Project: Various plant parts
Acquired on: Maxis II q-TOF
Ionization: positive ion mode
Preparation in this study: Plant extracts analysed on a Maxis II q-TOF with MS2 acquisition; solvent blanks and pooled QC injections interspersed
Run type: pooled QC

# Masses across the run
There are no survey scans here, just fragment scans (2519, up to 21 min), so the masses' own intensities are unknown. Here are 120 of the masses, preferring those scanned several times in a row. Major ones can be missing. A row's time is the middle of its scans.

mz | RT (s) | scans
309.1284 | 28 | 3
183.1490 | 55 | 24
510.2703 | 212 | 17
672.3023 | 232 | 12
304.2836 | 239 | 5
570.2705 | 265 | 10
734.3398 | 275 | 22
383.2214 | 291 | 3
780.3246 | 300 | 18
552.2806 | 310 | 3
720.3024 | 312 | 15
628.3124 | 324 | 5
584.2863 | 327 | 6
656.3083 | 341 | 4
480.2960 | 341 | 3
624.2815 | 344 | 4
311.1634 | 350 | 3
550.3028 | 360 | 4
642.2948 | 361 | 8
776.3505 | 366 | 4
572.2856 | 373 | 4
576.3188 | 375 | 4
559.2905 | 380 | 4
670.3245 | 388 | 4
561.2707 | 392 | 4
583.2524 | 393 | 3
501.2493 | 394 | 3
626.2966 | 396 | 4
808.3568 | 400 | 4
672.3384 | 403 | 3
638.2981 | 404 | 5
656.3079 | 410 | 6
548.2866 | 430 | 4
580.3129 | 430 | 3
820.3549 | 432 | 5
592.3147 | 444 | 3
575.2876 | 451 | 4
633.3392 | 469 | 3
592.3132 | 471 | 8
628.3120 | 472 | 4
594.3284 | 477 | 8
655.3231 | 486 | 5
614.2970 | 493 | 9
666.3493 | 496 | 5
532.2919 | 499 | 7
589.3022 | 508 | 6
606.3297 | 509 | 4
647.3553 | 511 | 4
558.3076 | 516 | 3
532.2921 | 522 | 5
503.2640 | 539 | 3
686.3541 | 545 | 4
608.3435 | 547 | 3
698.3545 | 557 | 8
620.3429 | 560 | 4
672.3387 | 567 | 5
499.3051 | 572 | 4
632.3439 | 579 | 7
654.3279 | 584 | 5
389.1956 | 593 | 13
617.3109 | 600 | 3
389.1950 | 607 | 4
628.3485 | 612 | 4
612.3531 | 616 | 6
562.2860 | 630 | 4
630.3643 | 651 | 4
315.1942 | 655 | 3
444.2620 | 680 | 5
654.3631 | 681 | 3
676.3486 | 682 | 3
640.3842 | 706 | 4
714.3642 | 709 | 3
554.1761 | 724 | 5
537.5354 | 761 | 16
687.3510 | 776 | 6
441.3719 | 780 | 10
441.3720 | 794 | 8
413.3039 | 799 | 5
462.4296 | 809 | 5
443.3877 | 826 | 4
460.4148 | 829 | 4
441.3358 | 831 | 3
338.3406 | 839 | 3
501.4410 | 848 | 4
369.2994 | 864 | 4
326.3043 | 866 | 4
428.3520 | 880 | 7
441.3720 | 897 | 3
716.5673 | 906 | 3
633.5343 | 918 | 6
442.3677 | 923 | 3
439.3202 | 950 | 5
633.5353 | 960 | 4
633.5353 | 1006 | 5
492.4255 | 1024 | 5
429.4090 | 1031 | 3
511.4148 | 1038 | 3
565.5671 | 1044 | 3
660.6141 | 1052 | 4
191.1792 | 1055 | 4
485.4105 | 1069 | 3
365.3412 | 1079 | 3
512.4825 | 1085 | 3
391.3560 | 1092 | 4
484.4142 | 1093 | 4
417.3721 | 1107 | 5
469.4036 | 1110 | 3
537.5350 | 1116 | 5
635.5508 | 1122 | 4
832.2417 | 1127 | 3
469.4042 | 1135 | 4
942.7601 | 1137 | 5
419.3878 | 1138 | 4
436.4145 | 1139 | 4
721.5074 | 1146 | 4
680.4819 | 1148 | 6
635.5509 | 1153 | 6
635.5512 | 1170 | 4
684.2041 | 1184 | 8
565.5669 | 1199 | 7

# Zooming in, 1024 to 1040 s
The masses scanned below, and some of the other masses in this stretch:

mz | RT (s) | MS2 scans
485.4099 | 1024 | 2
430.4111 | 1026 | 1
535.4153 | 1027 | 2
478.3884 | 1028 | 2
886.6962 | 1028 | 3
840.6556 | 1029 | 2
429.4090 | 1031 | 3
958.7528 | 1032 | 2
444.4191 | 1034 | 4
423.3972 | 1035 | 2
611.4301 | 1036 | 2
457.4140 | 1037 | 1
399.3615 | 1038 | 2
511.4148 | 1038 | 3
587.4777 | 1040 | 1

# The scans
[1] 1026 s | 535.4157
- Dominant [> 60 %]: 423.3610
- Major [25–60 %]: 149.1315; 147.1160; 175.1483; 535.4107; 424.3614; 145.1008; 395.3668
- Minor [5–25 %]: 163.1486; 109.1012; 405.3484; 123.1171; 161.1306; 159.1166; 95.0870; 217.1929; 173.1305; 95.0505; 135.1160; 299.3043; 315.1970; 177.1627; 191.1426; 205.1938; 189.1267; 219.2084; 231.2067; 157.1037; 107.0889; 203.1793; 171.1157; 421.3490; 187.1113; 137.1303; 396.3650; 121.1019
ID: Candidate ion formulas, none certain: C36H55O3+, score 0.59. Under C36H55O3+: peaks explained: 423.3610 C30H47O+, 421.3490 C30H45O+, 405.3484 C30H45+, 395.3668 C29H47+, 315.1970 C20H27O3+, 219.2084 C16H27+, 217.1929 C16H25+, 205.1938 C15H25+, 203.1793 C15H23+, 191.1426 C13H19O+, 189.1267 C13H17O+, 187.1113 C13H15O+, 177.1627 C13H21+, 175.1483 C13H19+, 173.1305 C13H17+, 171.1157 C13H15+, 163.1486 C12H19+, 161.1306 C12H17+, 159.1166 C12H15+, 149.1315 C11H17+, 147.1160 C11H15+, 145.1008 C11H13+, 137.1303 C10H17+, 135.1160 C10H15+, 123.1171 C9H15+, 121.1019 C9H13+, 109.1012 C8H13+, 95.0870 C7H11+, 95.0505 C6H7O+. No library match.

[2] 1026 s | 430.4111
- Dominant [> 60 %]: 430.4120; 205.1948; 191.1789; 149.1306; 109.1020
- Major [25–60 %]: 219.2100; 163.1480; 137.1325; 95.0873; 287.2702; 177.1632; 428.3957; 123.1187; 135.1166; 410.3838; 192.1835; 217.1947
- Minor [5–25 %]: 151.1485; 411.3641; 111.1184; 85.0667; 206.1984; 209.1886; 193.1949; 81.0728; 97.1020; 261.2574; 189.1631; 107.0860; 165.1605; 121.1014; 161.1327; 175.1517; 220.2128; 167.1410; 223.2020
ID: Low-mass fragments fit 151.1485 C11H19+, 121.1014 C9H13+, 111.1184 C8H15+, 109.1020 C8H13+, 107.0860 C8H11+, 97.1020 C7H13+. No confident formula. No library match.

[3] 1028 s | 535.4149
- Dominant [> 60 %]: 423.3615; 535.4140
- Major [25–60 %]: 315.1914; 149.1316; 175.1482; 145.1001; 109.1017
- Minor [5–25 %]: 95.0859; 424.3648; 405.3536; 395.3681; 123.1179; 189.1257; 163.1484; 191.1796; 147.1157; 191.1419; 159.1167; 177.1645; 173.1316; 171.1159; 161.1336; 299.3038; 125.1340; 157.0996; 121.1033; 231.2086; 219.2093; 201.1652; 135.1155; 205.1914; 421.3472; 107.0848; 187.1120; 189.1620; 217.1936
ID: Low-mass fragments fit 163.1484 C12H19+, 125.1340 C9H17+, 123.1179 C9H15+, 109.1017 C8H13+, 95.0859 C7H11+. Candidate ion formulas, none certain: C36H55O3+, score 0.50. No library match.

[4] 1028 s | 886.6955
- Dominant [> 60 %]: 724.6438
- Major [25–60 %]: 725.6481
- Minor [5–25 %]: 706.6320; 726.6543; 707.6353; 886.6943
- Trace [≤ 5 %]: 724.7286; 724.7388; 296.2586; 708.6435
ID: Losses from the precursor: C6H10O5 to 724.6438, C6H12O6 to 706.6320. No confident formula. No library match.

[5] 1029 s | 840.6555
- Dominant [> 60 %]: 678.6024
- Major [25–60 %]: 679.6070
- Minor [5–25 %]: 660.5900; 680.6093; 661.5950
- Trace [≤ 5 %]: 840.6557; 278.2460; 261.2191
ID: Probably HexCer 42:3;O4, C48H89NO10, as [M+H]+. (p = 0.81).
Peak formulas, by exact mass:
- 840.6557 = C48H90NO10+ precursor
- 678.6024 = C42H80NO5+ loss of C6H10O5
- 660.5900 = C42H78NO4+ loss of C6H12O6

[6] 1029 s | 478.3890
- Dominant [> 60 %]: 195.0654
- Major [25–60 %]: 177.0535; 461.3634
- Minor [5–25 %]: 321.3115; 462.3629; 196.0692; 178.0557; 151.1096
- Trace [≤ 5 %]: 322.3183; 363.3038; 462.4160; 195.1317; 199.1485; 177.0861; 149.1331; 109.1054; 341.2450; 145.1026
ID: Tentatively nonadecyl (E)-3-(4-hydroxy-3-methoxyphenyl)prop-2-enoate, CCCCCCCCCCCCCCCCCCCOC(=O)C=Cc1ccc(O)c(OC)c1 or a related isomer (C29H48O4, [M+NH4]+). (p = 0.52).
Peak formulas, by exact mass:
- 461.3634 = C29H49O4+ loss of NH3
- 363.3038 = C27H39+
- 321.3115 = C22H41O+ loss of C7H11NO3
- 195.0654 = C10H11O4+
- 177.0535 = C10H9O3+
- 151.1096 = C10H15O+
Chance of each structure for C29H48O4 [M+NH4]+:
- 0.43 nonadecyl (E)-3-(4-hydroxy-3-methoxyphenyl)prop-2-enoate, CCCCCCCCCCCCCCCCCCCOC(=O)C=Cc1ccc(O)c(OC)c1
- 0.57 other

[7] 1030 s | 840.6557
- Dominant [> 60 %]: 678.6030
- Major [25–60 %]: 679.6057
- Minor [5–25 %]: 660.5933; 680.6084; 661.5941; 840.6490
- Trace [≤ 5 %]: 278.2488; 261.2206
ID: Probably HexCer 42:3;O4, C48H89NO10, as [M+H]+. (p = 0.81).
Peak formulas, by exact mass:
- 840.6490 = C48H90NO10+ precursor
- 678.6030 = C42H80NO5+ loss of C6H10O5
- 660.5933 = C42H78NO4+ loss of C6H12O6

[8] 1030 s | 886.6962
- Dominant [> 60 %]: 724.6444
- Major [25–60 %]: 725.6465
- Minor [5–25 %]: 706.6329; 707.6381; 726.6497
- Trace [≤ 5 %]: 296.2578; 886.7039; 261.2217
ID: Losses from the precursor: C6H10O5 to 724.6444, C6H12O6 to 706.6329. No confident formula. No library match.

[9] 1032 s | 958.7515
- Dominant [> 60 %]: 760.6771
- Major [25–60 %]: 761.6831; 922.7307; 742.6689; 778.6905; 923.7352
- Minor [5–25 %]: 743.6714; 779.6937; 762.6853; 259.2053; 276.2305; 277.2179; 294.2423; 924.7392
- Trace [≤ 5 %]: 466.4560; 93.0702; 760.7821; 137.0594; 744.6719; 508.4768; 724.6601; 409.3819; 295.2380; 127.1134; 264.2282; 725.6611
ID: Losses from the precursor: 2 H2O to 922.7307, C6H12O6 to 778.6905. No confident formula. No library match.

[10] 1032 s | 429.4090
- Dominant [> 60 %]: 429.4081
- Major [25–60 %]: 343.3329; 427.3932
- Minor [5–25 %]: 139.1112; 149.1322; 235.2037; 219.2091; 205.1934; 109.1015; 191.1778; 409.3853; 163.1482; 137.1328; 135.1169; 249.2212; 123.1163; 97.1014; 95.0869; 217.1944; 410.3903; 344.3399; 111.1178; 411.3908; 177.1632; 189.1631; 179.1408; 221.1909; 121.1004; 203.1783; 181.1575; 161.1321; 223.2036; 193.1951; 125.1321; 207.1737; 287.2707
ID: Tentative composition C30H53O+. This ion alone may not settle the call. (p = 0.83).
Peak formulas, by exact mass:
- 429.4081 = C30H53O+ precursor
- 343.3329 = C25H43+ loss of C5H10O
- 287.2707 = C21H35+ loss of C9H18O
- 249.2212 = C17H29O+ loss of C13H24
- 235.2037 = C16H27O+ loss of C14H26
- 223.2036 = C15H27O+
- 221.1909 = C15H25O+
- 219.2091 = C16H27+
- 217.1944 = C16H25+
- 207.1737 = C14H23O+
- 205.1934 = C15H25+
- 203.1783 = C15H23+
- 193.1951 = C14H25+
- 191.1778 = C14H23+
- 189.1631 = C14H21+
- 181.1575 = C12H21O+
- 179.1408 = C12H19O+
- 177.1632 = C13H21+
- 163.1482 = C12H19+
- 161.1321 = C12H17+
- 149.1322 = C11H17+
- 139.1112 = C9H15O+
- 137.1328 = C10H17+
- 135.1169 = C10H15+
- 125.1321 = C9H17+
- 123.1163 = C9H15+
- 121.1004 = C9H13+
- 111.1178 = C8H15+
- 109.1015 = C8H13+
- 97.1014 = C7H13+
- 95.0869 = C7H11+

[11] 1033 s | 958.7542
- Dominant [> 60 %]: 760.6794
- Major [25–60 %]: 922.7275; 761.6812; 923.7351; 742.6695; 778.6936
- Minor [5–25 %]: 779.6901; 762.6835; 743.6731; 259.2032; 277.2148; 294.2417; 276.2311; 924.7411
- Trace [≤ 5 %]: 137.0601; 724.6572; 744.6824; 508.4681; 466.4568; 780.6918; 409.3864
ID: Losses from the precursor: 2 H2O to 922.7275, C6H12O6 to 778.6936. No confident formula. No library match.

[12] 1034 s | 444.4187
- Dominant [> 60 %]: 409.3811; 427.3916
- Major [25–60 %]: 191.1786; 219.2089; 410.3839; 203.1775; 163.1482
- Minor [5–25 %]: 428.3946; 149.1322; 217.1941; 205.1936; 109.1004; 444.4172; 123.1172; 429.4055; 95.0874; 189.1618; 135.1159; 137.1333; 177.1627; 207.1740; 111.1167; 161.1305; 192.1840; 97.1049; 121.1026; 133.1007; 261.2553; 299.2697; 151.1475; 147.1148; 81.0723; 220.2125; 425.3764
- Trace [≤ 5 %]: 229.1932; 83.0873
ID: Likely formula C30H50O ([M+NH4]+, ion C30H54NO+). (p = 0.74).
Peak formulas, by exact mass:
- 444.4172 = C30H54NO+ precursor
- 427.3916 = C30H51O+ loss of NH3
- 409.3811 = C30H49+ loss of H2O + NH3
- 299.2697 = C22H35+ loss of C8H19NO
- 261.2553 = C19H33+ loss of C11H21NO
- 229.1932 = C17H25+
- 219.2089 = C16H27+
- 217.1941 = C16H25+
- 207.1740 = C14H23O+
- 205.1936 = C15H25+
- 203.1775 = C15H23+
- 191.1786 = C14H23+
- 189.1618 = C14H21+
- 177.1627 = C13H21+
- 163.1482 = C12H19+
- 161.1305 = C12H17+
- 151.1475 = C11H19+
- 149.1322 = C11H17+
- 147.1148 = C11H15+
- 137.1333 = C10H17+
- 135.1159 = C10H15+
- 133.1007 = C10H13+
- 123.1172 = C9H15+
- 121.1026 = C9H13+
- 111.1167 = C8H15+
- 109.1004 = C8H13+
Chance of each structure for C30H50O [M+NH4]+:
- 0.22 beta-amyrin, CC1(C)CCC2(C)CCC3(C)C(=CCC4C5(C)CCC(O)C(C)(C)C5CCC43C)C2C1
- 0.04 CC(C)C1=C2CCC3(C)C(CCC4C5(C)CCC(O)C(C)(C)C5CCC43C)C2(C)CC1
- 0.74 other

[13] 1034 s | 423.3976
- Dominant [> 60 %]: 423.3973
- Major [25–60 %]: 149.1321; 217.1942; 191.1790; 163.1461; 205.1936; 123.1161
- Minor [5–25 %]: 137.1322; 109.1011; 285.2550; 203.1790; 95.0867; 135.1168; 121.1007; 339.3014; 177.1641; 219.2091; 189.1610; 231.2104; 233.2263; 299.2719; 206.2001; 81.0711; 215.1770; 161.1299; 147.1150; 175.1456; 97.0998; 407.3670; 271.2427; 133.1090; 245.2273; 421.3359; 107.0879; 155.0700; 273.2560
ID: Tentative composition C31H51+. (p = 0.80).
Peak formulas, by exact mass:
- 423.3973 = C31H51+ precursor
- 407.3670 = C30H47+ loss of CH4
- 339.3014 = C25H39+ loss of C6H12
- 299.2719 = C22H35+ loss of C9H16
- 285.2550 = C21H33+ loss of C10H18
- 273.2560 = C20H33+ loss of C11H18
- 271.2427 = C20H31+ loss of C11H20
- 245.2273 = C18H29+ loss of C13H22
- 233.2263 = C17H29+ loss of C14H22
- 231.2104 = C17H27+ loss of C14H24
- 219.2091 = C16H27+
- 217.1942 = C16H25+
- 215.1770 = C16H23+
- 205.1936 = C15H25+
- 203.1790 = C15H23+
- 191.1790 = C14H23+
- 177.1641 = C13H21+
- 163.1461 = C12H19+
- 149.1321 = C11H17+
- 147.1150 = C11H15+
- 137.1322 = C10H17+
- 135.1168 = C10H15+
- 123.1161 = C9H15+
- 121.1007 = C9H13+
- 109.1011 = C8H13+
- 97.0998 = C7H13+
- 95.0867 = C7H11+
- 81.0711 = C6H9+

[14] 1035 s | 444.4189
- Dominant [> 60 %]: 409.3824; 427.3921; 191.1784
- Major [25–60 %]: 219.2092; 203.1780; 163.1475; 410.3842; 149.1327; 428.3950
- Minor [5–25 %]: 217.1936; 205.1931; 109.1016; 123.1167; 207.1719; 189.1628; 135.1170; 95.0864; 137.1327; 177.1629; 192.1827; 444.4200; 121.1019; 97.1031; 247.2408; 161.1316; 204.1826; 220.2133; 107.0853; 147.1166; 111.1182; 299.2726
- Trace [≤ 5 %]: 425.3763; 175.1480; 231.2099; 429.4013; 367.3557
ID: Ion formula C30H54NO+; adduct and structure open. This scan alone may not settle the call. (p = 0.92).
Peak formulas, by exact mass:
- 444.4200 = C30H54NO+ precursor
- 427.3921 = C30H51O+ loss of NH3
- 409.3824 = C30H49+ loss of H2O + NH3
- 299.2726 = C22H35+ loss of C8H19NO
- 247.2408 = C18H31+ loss of C12H23NO
- 231.2099 = C17H27+
- 219.2092 = C16H27+
- 217.1936 = C16H25+
- 207.1719 = C14H23O+
- 205.1931 = C15H25+
- 203.1780 = C15H23+
- 191.1784 = C14H23+
- 189.1628 = C14H21+
- 177.1629 = C13H21+
- 175.1480 = C13H19+
- 163.1475 = C12H19+
- 161.1316 = C12H17+
- 149.1327 = C11H17+
- 147.1166 = C11H15+
- 137.1327 = C10H17+
- 135.1170 = C10H15+
- 123.1167 = C9H15+
- 121.1019 = C9H13+
- 111.1182 = C8H15+
- 109.1016 = C8H13+
- 107.0853 = C8H11+
- 95.0864 = C7H11+

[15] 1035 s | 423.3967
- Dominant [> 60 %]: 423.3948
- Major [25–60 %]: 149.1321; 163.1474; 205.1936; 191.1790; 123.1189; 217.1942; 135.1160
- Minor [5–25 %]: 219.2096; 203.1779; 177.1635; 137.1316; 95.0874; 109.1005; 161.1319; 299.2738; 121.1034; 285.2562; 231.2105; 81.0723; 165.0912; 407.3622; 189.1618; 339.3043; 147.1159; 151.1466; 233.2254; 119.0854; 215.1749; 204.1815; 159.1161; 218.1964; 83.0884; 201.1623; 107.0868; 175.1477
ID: Tentative composition C31H51+. This scan alone may not settle the call. (p = 0.79).
Peak formulas, by exact mass:
- 423.3948 = C31H51+ precursor
- 407.3622 = C30H47+ loss of CH4
- 339.3043 = C25H39+ loss of C6H12
- 299.2738 = C22H35+ loss of C9H16
- 285.2562 = C21H33+ loss of C10H18
- 233.2254 = C17H29+ loss of C14H22
- 231.2105 = C17H27+ loss of C14H24
- 219.2096 = C16H27+
- 217.1942 = C16H25+
- 205.1936 = C15H25+
- 203.1779 = C15H23+
- 201.1623 = C15H21+
- 191.1790 = C14H23+
- 189.1618 = C14H21+
- 177.1635 = C13H21+
- 175.1477 = C13H19+
- 163.1474 = C12H19+
- 161.1319 = C12H17+
- 159.1161 = C12H15+
- 151.1466 = C11H19+
- 149.1321 = C11H17+
- 147.1159 = C11H15+
- 137.1316 = C10H17+
- 135.1160 = C10H15+
- 119.0854 = C9H11+
- 109.1005 = C8H13+
- 107.0868 = C8H11+

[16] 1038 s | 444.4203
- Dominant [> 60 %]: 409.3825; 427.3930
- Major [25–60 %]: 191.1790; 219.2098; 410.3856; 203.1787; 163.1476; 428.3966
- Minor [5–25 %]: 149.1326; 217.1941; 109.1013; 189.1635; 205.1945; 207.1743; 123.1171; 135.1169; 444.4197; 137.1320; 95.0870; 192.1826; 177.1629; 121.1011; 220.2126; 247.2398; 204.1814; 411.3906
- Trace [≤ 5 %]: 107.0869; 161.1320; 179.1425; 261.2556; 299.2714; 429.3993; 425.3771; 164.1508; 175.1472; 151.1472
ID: Tentative composition C30H54NO+. This scan alone may not settle the call. (p = 0.90).
Peak formulas, by exact mass:
- 444.4197 = C30H54NO+ precursor
- 427.3930 = C30H51O+ loss of NH3
- 409.3825 = C30H49+ loss of H2O + NH3
- 299.2714 = C22H35+ loss of C8H19NO
- 261.2556 = C19H33+ loss of C11H21NO
- 247.2398 = C18H31+ loss of C12H23NO
- 219.2098 = C16H27+
- 217.1941 = C16H25+
- 207.1743 = C14H23O+
- 205.1945 = C15H25+
- 203.1787 = C15H23+
- 191.1790 = C14H23+
- 189.1635 = C14H21+
- 179.1425 = C12H19O+
- 177.1629 = C13H21+
- 163.1476 = C12H19+
- 161.1320 = C12H17+
- 149.1326 = C11H17+
- 137.1320 = C10H17+
- 135.1169 = C10H15+
- 123.1171 = C9H15+
- 121.1011 = C9H13+
- 109.1013 = C8H13+
- 107.0869 = C8H11+
- 95.0870 = C7H11+

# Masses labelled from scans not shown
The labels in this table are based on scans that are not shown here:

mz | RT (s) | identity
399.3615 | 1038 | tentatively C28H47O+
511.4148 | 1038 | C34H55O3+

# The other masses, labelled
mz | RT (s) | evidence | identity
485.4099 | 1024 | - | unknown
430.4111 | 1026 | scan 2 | unknown
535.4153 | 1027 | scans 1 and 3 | unknown
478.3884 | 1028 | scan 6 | tentatively nonadecyl (E)-3-(4-hydroxy-3-methoxyphenyl)prop-2-enoate or an isomer, C29H48O4 [M+NH4]+
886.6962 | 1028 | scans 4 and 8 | unknown
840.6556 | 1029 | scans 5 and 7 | likely HexCer 42:3;O4, C48H89NO10 [M+H]+
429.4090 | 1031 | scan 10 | tentatively C30H53O+
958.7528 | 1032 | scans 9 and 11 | unknown
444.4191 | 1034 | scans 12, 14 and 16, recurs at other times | probably C30H50O [M+NH4]+ (perhaps background, or a peak's tail)
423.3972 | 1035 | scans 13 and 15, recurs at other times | tentatively C31H51+ (perhaps background, or a peak's tail)
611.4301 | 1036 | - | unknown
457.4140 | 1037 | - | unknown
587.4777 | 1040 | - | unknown